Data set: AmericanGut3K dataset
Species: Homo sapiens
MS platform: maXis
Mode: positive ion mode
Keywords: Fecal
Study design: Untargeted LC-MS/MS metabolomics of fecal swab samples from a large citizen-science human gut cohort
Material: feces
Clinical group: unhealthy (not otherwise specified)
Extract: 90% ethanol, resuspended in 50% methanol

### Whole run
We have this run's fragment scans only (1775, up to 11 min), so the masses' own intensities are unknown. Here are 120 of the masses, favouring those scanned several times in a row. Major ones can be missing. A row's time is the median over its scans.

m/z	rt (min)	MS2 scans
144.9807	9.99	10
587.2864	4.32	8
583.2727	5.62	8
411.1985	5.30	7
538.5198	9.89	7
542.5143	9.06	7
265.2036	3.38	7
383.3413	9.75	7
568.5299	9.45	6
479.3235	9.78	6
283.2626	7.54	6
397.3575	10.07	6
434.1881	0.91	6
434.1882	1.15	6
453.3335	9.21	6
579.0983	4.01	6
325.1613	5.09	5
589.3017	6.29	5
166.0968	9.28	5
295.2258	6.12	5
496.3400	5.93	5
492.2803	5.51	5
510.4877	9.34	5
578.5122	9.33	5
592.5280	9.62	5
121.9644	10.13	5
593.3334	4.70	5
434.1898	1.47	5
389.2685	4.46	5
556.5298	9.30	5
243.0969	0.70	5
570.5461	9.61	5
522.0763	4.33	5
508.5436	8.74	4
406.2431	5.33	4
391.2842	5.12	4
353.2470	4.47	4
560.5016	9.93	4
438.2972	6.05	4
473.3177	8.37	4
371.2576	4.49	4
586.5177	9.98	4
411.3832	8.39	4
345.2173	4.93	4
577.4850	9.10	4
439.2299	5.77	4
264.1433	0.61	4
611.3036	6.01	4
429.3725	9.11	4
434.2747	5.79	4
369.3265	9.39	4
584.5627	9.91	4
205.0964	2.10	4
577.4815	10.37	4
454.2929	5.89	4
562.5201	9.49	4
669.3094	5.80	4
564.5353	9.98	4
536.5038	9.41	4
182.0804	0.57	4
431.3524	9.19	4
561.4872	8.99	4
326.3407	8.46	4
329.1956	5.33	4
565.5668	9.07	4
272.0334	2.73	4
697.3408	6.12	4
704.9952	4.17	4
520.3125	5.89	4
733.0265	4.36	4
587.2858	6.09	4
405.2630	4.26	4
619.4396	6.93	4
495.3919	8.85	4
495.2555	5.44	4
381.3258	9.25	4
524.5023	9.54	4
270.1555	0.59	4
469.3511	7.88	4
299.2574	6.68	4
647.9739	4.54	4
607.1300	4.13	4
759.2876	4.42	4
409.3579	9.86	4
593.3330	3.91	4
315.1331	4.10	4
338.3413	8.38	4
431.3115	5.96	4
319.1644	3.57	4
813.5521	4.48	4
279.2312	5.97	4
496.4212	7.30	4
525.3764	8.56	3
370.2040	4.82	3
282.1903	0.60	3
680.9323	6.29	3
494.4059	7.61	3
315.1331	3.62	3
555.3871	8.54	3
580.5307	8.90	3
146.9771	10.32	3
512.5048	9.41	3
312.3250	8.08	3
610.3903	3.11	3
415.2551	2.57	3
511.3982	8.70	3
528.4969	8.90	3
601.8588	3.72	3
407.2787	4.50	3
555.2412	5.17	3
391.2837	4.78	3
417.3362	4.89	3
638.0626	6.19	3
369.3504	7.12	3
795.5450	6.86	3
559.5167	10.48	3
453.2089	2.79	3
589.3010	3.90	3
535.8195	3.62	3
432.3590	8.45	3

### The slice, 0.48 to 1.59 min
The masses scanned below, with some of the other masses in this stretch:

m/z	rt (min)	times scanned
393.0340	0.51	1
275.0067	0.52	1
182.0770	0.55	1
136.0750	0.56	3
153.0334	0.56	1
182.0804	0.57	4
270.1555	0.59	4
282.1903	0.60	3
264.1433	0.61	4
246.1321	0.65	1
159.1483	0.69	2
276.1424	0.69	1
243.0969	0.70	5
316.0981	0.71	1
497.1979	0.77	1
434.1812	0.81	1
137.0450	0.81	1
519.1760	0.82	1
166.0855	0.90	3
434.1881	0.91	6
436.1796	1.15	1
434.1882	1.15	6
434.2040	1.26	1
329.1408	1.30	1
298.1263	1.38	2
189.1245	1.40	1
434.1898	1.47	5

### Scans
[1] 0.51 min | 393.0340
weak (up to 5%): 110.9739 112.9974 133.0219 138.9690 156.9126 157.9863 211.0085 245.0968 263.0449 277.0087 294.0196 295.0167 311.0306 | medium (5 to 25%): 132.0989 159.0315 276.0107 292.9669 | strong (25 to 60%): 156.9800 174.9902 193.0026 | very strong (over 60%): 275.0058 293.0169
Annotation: Likely metal adduct ion.

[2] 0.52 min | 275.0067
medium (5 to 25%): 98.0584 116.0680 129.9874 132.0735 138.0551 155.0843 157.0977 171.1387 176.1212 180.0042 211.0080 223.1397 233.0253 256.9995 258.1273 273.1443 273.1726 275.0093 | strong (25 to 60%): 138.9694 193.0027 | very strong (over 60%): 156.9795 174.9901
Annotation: Low-mass fragments fit 138.0551 C7H8NO2+.

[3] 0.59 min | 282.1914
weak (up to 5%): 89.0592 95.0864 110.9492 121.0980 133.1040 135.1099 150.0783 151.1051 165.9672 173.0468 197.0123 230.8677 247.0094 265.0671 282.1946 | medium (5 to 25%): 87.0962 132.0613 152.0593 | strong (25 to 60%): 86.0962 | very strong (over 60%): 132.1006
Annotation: Likely formula C12H27NO6 ([M+H]+, ion C12H28NO6+). A better scan would help confirm this.
Ranked candidates for C12H27NO6 [M+H]+: OCCOCCOCCOCCN(CCO)CCO, p=0.13; OCCOCCNCCOCCOCCOCCO, p=0.05; other, p=0.82
Annotated peaks: 132.1006 = C6H14NO2+; 86.0962 = C5H12N+

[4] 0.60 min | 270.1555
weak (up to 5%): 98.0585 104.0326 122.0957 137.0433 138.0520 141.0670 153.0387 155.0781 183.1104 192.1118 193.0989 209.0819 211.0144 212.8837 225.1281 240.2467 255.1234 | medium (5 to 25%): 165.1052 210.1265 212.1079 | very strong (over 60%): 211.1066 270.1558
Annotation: Ion formula probably C11H20N5O3+. A better scan would help confirm this.
Annotated peaks: 270.1558 = C11H20N5O3+ precursor; 211.1066 = C10H15N2O3+

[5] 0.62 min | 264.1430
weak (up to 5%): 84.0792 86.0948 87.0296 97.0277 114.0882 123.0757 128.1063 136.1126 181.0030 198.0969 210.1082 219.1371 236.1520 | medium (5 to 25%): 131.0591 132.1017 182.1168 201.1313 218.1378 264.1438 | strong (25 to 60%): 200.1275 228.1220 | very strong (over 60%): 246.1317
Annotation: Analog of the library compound (CC(C)CC(NC(C=O)C(O)C(O)C(O)CO)C(=O)O); mass difference -30.0106, -CH2O. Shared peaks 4, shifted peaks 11. So [M+H]+ of C11H21NO6. The link is tentative.
Annotated peaks: 264.1438 = C11H22NO6+ precursor; 246.1317 = C11H20NO5+; 228.1220 = C11H18NO4+; 218.1378 = C10H20NO4+; 200.1275 = C10H18NO3+; 182.1168 = C10H16NO2+; 136.1126 = C9H14N+; 132.1017 = C6H14NO2+; 128.1063 = C7H14NO+; 97.0277 = C5H5O2+

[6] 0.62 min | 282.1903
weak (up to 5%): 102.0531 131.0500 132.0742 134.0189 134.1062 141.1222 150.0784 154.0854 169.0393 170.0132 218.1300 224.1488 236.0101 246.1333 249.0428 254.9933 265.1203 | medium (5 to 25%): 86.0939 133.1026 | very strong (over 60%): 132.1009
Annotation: Likely formula C12H27NO6 ([M+H]+, ion C12H28NO6+). A better scan would help confirm this.
Ranked candidates for C12H27NO6 [M+H]+: OCCOCCOCCOCCN(CCO)CCO, p=0.13; OCCOCCNCCOCCOCCOCCO, p=0.05; other, p=0.82
Annotated peaks: 132.1009 = C6H14NO2+

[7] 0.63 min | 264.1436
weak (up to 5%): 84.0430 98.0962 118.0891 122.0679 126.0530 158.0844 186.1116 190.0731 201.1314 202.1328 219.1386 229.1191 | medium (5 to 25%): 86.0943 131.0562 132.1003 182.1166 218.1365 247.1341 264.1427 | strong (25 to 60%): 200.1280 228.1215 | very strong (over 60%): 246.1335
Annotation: Likely formula C11H21NO6 ([M+H]+, ion C11H22NO6+). Class: Carboxylic acids and derivatives. A better scan would help confirm this.
Ranked candidates for C11H21NO6 [M+H]+: CC(C)CC(NCC(=O)C(O)C(O)CO)C(=O)O, p=0.17; CC(C)CC(NCC1(O)OCC(O)C1O)C(=O)O (in silico), p=0.05; other, p=0.78
Annotated peaks: 264.1427 = C11H22NO6+ precursor; 246.1335 = C11H20NO5+; 228.1215 = C11H18NO4+; 200.1280 = C10H18NO3+; 182.1166 = C10H16NO2+

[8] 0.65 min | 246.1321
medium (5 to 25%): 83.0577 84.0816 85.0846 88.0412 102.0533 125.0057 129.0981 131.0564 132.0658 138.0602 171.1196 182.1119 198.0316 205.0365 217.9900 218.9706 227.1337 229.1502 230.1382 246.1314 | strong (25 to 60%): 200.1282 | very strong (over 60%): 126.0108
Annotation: Elutes with scan 5, and the two masses fit one molecule, C11H21NO6, as [M+H]+ there and [M+H-H2O]+ here. The ion is then C11H20NO5+.

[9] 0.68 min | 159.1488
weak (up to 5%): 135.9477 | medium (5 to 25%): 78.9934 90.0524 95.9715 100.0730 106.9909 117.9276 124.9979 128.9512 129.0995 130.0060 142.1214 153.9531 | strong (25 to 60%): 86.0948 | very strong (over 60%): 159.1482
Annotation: Likely formula C8H18N2O ([M+H]+, ion C8H19N2O+).

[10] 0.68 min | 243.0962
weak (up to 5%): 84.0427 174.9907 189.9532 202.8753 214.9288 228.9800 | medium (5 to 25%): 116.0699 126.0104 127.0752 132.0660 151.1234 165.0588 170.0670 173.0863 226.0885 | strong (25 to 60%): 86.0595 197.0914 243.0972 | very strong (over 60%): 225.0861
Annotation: Likely formula C10H14N2O5 ([M+H]+, ion C10H15N2O5+). Class: Carboxylic acids and derivatives.
Ranked candidates for C10H14N2O5 [M+H]+: O=C(O)CCC1NC(=O)C2CC(O)CN2C1=O (in silico), p=0.21; other, p=0.79
Annotated peaks: 243.0972 = C10H15N2O5+ precursor; 225.0861 = C10H13N2O4+; 197.0914 = C9H13N2O3+; 132.0660 = C5H10NO3+; 127.0752 = C7H11O2+; 116.0699 = C5H10NO2+; 86.0595 = C4H8NO+

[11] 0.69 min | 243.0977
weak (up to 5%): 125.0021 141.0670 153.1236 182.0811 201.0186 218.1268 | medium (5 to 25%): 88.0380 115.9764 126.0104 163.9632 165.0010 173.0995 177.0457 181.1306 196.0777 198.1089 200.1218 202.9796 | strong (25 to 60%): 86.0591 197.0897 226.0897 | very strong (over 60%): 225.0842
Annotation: Ion formula probably C10H15N2O5+. A better scan would help confirm this.

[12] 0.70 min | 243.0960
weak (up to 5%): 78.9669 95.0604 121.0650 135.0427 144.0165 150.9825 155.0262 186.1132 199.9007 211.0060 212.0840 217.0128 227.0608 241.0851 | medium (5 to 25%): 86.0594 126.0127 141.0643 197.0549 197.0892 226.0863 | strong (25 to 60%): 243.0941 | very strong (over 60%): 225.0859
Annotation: Tentative formulas, best first: C10H15N2O5+ 0.78. If right, neutral C10H14N2O5, [M+H]+. Under C10H15N2O5+: assigned product ions: 225.0859 C10H13N2O4+, 197.0549 C8H9N2O4+, 86.0594 C4H8NO+. Precursor loses H2O to 225.0859, CH2O2 to 197.0892.

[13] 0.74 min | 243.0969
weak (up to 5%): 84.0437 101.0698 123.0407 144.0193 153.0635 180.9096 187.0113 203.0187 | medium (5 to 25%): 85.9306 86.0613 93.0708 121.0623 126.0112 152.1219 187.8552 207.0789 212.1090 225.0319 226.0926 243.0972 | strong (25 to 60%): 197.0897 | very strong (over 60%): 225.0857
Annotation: Likely Thymidine, Cc1cn(C2CC(O)C(CO)O2)c(=O)[nH]c1=O (C10H14N2O5, [M+H]+). Class: Pyrimidine nucleosides. A better scan would help confirm this.
Ranked candidates for C10H14N2O5 [M+H]+: Thymidine, Cc1cn(C2CC(O)C(CO)O2)c(=O)[nH]c1=O, p=0.77; CC=C1C(=O)NC(=O)N1C1CC(O)C(CO)O1, p=0.03; other, p=0.20
Annotated peaks: 243.0972 = C10H15N2O5+ precursor; 225.0857 = C10H13N2O4+; 123.0407 = C2H7N2O4+; 84.0437 = C4H6NO+

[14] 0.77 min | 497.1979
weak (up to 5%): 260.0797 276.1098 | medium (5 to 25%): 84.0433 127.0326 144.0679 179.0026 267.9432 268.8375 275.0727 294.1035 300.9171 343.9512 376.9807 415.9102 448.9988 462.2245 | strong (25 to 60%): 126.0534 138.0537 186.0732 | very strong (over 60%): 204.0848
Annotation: [M+H]+ of C19H32N2O13; a weak lead is (NAG)(NAM)-None, CC(=O)NC1C(OC2C(CO)OC(O)C(NC(C)=O)C2OC(C)C(=O)O)OC(CO)C(O)C1O or something close to it. A better scan would help confirm this.
Ranked candidates for C19H32N2O13 [M+H]+: (NAG)(NAM)-None, CC(=O)NC1C(OC2C(CO)OC(O)C(NC(C)=O)C2OC(C)C(=O)O)OC(CO)C(O)C1O, p=0.19; beta-MurNAc-(1->4)-GlcpNAc, CC(=O)NC1C(O)OC(CO)C(OC2OC(CO)C(O)C(OC(C)C(=O)O)C2NC(C)=O)C1O, p=0.16; other, p=0.65
Annotated peaks: 275.0727 = C6H15N2O10+; 204.0848 = C8H14NO5+; 144.0679 = C9H8N2+•; 138.0537 = C7H8NO2+; 84.0433 = C4H6NO+

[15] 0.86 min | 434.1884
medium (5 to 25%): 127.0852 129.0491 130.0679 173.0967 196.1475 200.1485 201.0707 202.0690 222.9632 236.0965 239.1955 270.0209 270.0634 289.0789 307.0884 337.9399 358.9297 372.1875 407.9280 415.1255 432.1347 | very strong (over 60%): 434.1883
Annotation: Ion formula probably C23H29N3NaO2S+. A better scan would help confirm this.

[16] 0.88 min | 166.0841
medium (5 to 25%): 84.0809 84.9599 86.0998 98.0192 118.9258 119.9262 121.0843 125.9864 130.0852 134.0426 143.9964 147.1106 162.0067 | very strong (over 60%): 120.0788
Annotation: Precursor loses CH2O2 to 120.0788. Low-mass fragments fit 84.0809 C5H10N+.

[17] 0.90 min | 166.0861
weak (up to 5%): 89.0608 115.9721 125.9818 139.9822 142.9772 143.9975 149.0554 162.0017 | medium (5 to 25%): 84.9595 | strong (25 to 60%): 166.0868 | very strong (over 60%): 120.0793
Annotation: Composition C9H12NO2+; not identified further. A better scan would help confirm this.

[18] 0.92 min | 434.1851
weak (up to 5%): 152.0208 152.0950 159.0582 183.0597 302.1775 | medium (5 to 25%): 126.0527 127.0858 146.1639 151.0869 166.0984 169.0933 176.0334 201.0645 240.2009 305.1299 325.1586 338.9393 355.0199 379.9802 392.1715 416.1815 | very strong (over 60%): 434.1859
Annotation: [M+Na]+ of C23H29N3O2S; a weak lead is Acetophenazine, CC(=O)c1ccc2c(c1)N(CCCN1CCN(CCO)CC1)c1ccccc1S2 or something close to it. A better scan would help confirm this.
Ranked candidates for C23H29N3O2S [M+Na]+: Acetophenazine, CC(=O)c1ccc2c(c1)N(CCCN1CCN(CCO)CC1)c1ccccc1S2, p=0.26; other, p=0.74
Annotated peaks: 434.1859 = C23H29N3NaO2S+ precursor; 325.1586 = C19H26NaOS+; 201.0645 = C11H9N2O2+; 169.0933 = C6H14N2NaO2+; 166.0984 = C10H14O2+•; 159.0582 = C6H11N2OS+; 152.0950 = C8H12N2O+•; 151.0869 = C8H11N2O+; 146.1639 = C7H20N3+; 127.0858 = C6H11N2O+; 126.0527 = C4H9NNaO2+

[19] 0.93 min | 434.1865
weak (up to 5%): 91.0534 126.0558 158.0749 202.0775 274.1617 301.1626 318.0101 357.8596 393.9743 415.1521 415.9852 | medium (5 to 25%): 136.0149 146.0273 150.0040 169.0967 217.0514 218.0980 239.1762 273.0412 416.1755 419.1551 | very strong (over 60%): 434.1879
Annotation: [M+Na]+ of C23H29N3O2S; a weak lead is Acetophenazine, CC(=O)c1ccc2c(c1)N(CCCN1CCN(CCO)CC1)c1ccccc1S2 or something close to it. A better scan would help confirm this.
Ranked candidates for C23H29N3O2S [M+Na]+: Acetophenazine, CC(=O)c1ccc2c(c1)N(CCCN1CCN(CCO)CC1)c1ccccc1S2, p=0.31; other, p=0.69
Annotated peaks: 434.1879 = C23H29N3NaO2S+ precursor; 416.1755 = C23H27N3NaOS+; 301.1626 = C19H25OS+; 274.1617 = C17H24NS+; 169.0967 = C8H13N2O2+; 158.0749 = C6H12N3S+; 146.0273 = C5H8NO2S+; 126.0558 = C6H8NO2+; 91.0534 = C7H7+

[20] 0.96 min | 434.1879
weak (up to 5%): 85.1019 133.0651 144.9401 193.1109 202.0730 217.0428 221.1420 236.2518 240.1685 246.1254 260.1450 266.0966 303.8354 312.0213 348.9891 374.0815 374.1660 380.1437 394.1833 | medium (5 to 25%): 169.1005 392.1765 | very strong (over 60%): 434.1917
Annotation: Tentative formulas, best first: C25H28N3O2S+ 0.18. Precursor loses C2H2O to 392.1765, C2H4O2 to 374.1660. Low-mass fragments fit 169.1005 C13H13+, 85.1019 C6H13+.

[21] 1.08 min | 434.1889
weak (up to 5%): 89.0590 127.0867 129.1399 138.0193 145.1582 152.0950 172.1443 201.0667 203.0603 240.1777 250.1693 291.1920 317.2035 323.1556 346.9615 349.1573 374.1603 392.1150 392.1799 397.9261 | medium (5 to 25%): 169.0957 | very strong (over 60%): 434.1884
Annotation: [M+H]+ of C25H27N3O2S; best candidate, uncertain: Brexpiprazole, O=c1ccc2ccc(OCCCCN3CCN(c4cccc5sccc45)CC3)cc2[nH]1.

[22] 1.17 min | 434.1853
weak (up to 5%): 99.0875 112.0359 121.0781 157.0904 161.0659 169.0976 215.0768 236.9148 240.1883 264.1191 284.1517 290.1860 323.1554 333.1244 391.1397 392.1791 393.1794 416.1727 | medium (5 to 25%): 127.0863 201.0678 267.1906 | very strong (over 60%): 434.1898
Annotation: Precursor loses H2O to 416.1727.

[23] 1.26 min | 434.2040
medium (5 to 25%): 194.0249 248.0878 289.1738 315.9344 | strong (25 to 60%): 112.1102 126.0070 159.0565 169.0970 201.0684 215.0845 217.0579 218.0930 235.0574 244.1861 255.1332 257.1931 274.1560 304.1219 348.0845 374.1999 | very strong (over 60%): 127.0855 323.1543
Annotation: Unassigned.

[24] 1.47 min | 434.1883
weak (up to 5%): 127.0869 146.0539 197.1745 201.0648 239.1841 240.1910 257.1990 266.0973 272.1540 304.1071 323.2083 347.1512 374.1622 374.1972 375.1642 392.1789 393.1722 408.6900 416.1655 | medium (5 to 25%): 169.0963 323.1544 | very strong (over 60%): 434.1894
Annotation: Precursor loses C2H2O to 392.1789. Low-mass fragments fit 127.0869 C6H11N2O+.

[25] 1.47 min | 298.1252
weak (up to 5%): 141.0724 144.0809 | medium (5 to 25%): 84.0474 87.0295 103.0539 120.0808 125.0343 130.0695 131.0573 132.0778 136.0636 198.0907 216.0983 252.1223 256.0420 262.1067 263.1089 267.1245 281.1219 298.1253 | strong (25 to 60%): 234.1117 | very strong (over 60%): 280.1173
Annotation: Low-mass fragments fit 120.0808 C8H10N+, 103.0539 C8H7+.

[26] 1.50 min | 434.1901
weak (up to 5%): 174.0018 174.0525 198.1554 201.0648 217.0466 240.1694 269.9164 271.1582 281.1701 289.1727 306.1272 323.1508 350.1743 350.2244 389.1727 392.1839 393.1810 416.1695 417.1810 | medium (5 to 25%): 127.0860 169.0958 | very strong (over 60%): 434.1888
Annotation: Unassigned.

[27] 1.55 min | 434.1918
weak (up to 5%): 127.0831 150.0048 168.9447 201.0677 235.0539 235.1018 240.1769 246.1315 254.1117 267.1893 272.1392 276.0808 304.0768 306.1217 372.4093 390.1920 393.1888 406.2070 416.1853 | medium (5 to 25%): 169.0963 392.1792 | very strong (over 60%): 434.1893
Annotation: Precursor loses C2H2O to 392.1792, C6H10O5 to 272.1392.

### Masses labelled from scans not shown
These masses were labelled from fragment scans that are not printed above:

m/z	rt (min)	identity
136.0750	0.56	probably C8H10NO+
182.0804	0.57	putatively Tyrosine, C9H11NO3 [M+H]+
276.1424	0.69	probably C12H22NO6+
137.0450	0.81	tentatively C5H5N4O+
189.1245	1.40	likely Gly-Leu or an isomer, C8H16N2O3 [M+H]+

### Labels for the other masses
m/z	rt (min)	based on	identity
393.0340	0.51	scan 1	probably a metal adduct ion
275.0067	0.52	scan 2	unlabelled
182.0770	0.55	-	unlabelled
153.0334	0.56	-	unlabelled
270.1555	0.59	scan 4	tentatively C11H20N5O3+
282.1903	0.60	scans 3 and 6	probably C12H27NO6 [M+H]+
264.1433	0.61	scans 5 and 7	probably C11H21NO6 [M+H]+
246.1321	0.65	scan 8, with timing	probably [M+H-H2O]+ of the molecule that gives 264.1433 (C11H21NO6)
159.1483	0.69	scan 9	probably C8H18N2O [M+H]+
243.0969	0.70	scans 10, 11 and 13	likely Thymidine, C10H14N2O5 [M+H]+
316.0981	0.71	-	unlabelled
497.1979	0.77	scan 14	tentatively (NAG)(NAM)-None or an isomer, C19H32N2O13 [M+H]+
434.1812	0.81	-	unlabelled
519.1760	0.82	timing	probably [M+Na]+ of the molecule that gives 497.1979 (tentatively (NAG)(NAM)-None or an isomer)
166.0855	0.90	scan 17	probably C9H12NO2+
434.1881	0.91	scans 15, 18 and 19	tentatively Acetophenazine or an isomer, C23H29N3O2S [M+Na]+
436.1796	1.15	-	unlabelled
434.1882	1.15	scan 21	tentatively Brexpiprazole, C25H27N3O2S [M+H]+
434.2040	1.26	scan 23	unlabelled
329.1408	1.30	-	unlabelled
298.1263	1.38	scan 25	unlabelled
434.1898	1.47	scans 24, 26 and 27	unlabelled

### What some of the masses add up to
- At 0.61 min, 2 masses probably come from one molecule, C11H21NO6: 264.1433 [M+H]+ and 246.1321 [M+H-H2O]+.
- At 0.77 min, 2 masses probably come from one molecule, tentatively (NAG)(NAM)-None or an isomer (C19H32N2O13): 497.1979 [M+H]+ and 519.1760 [M+Na]+.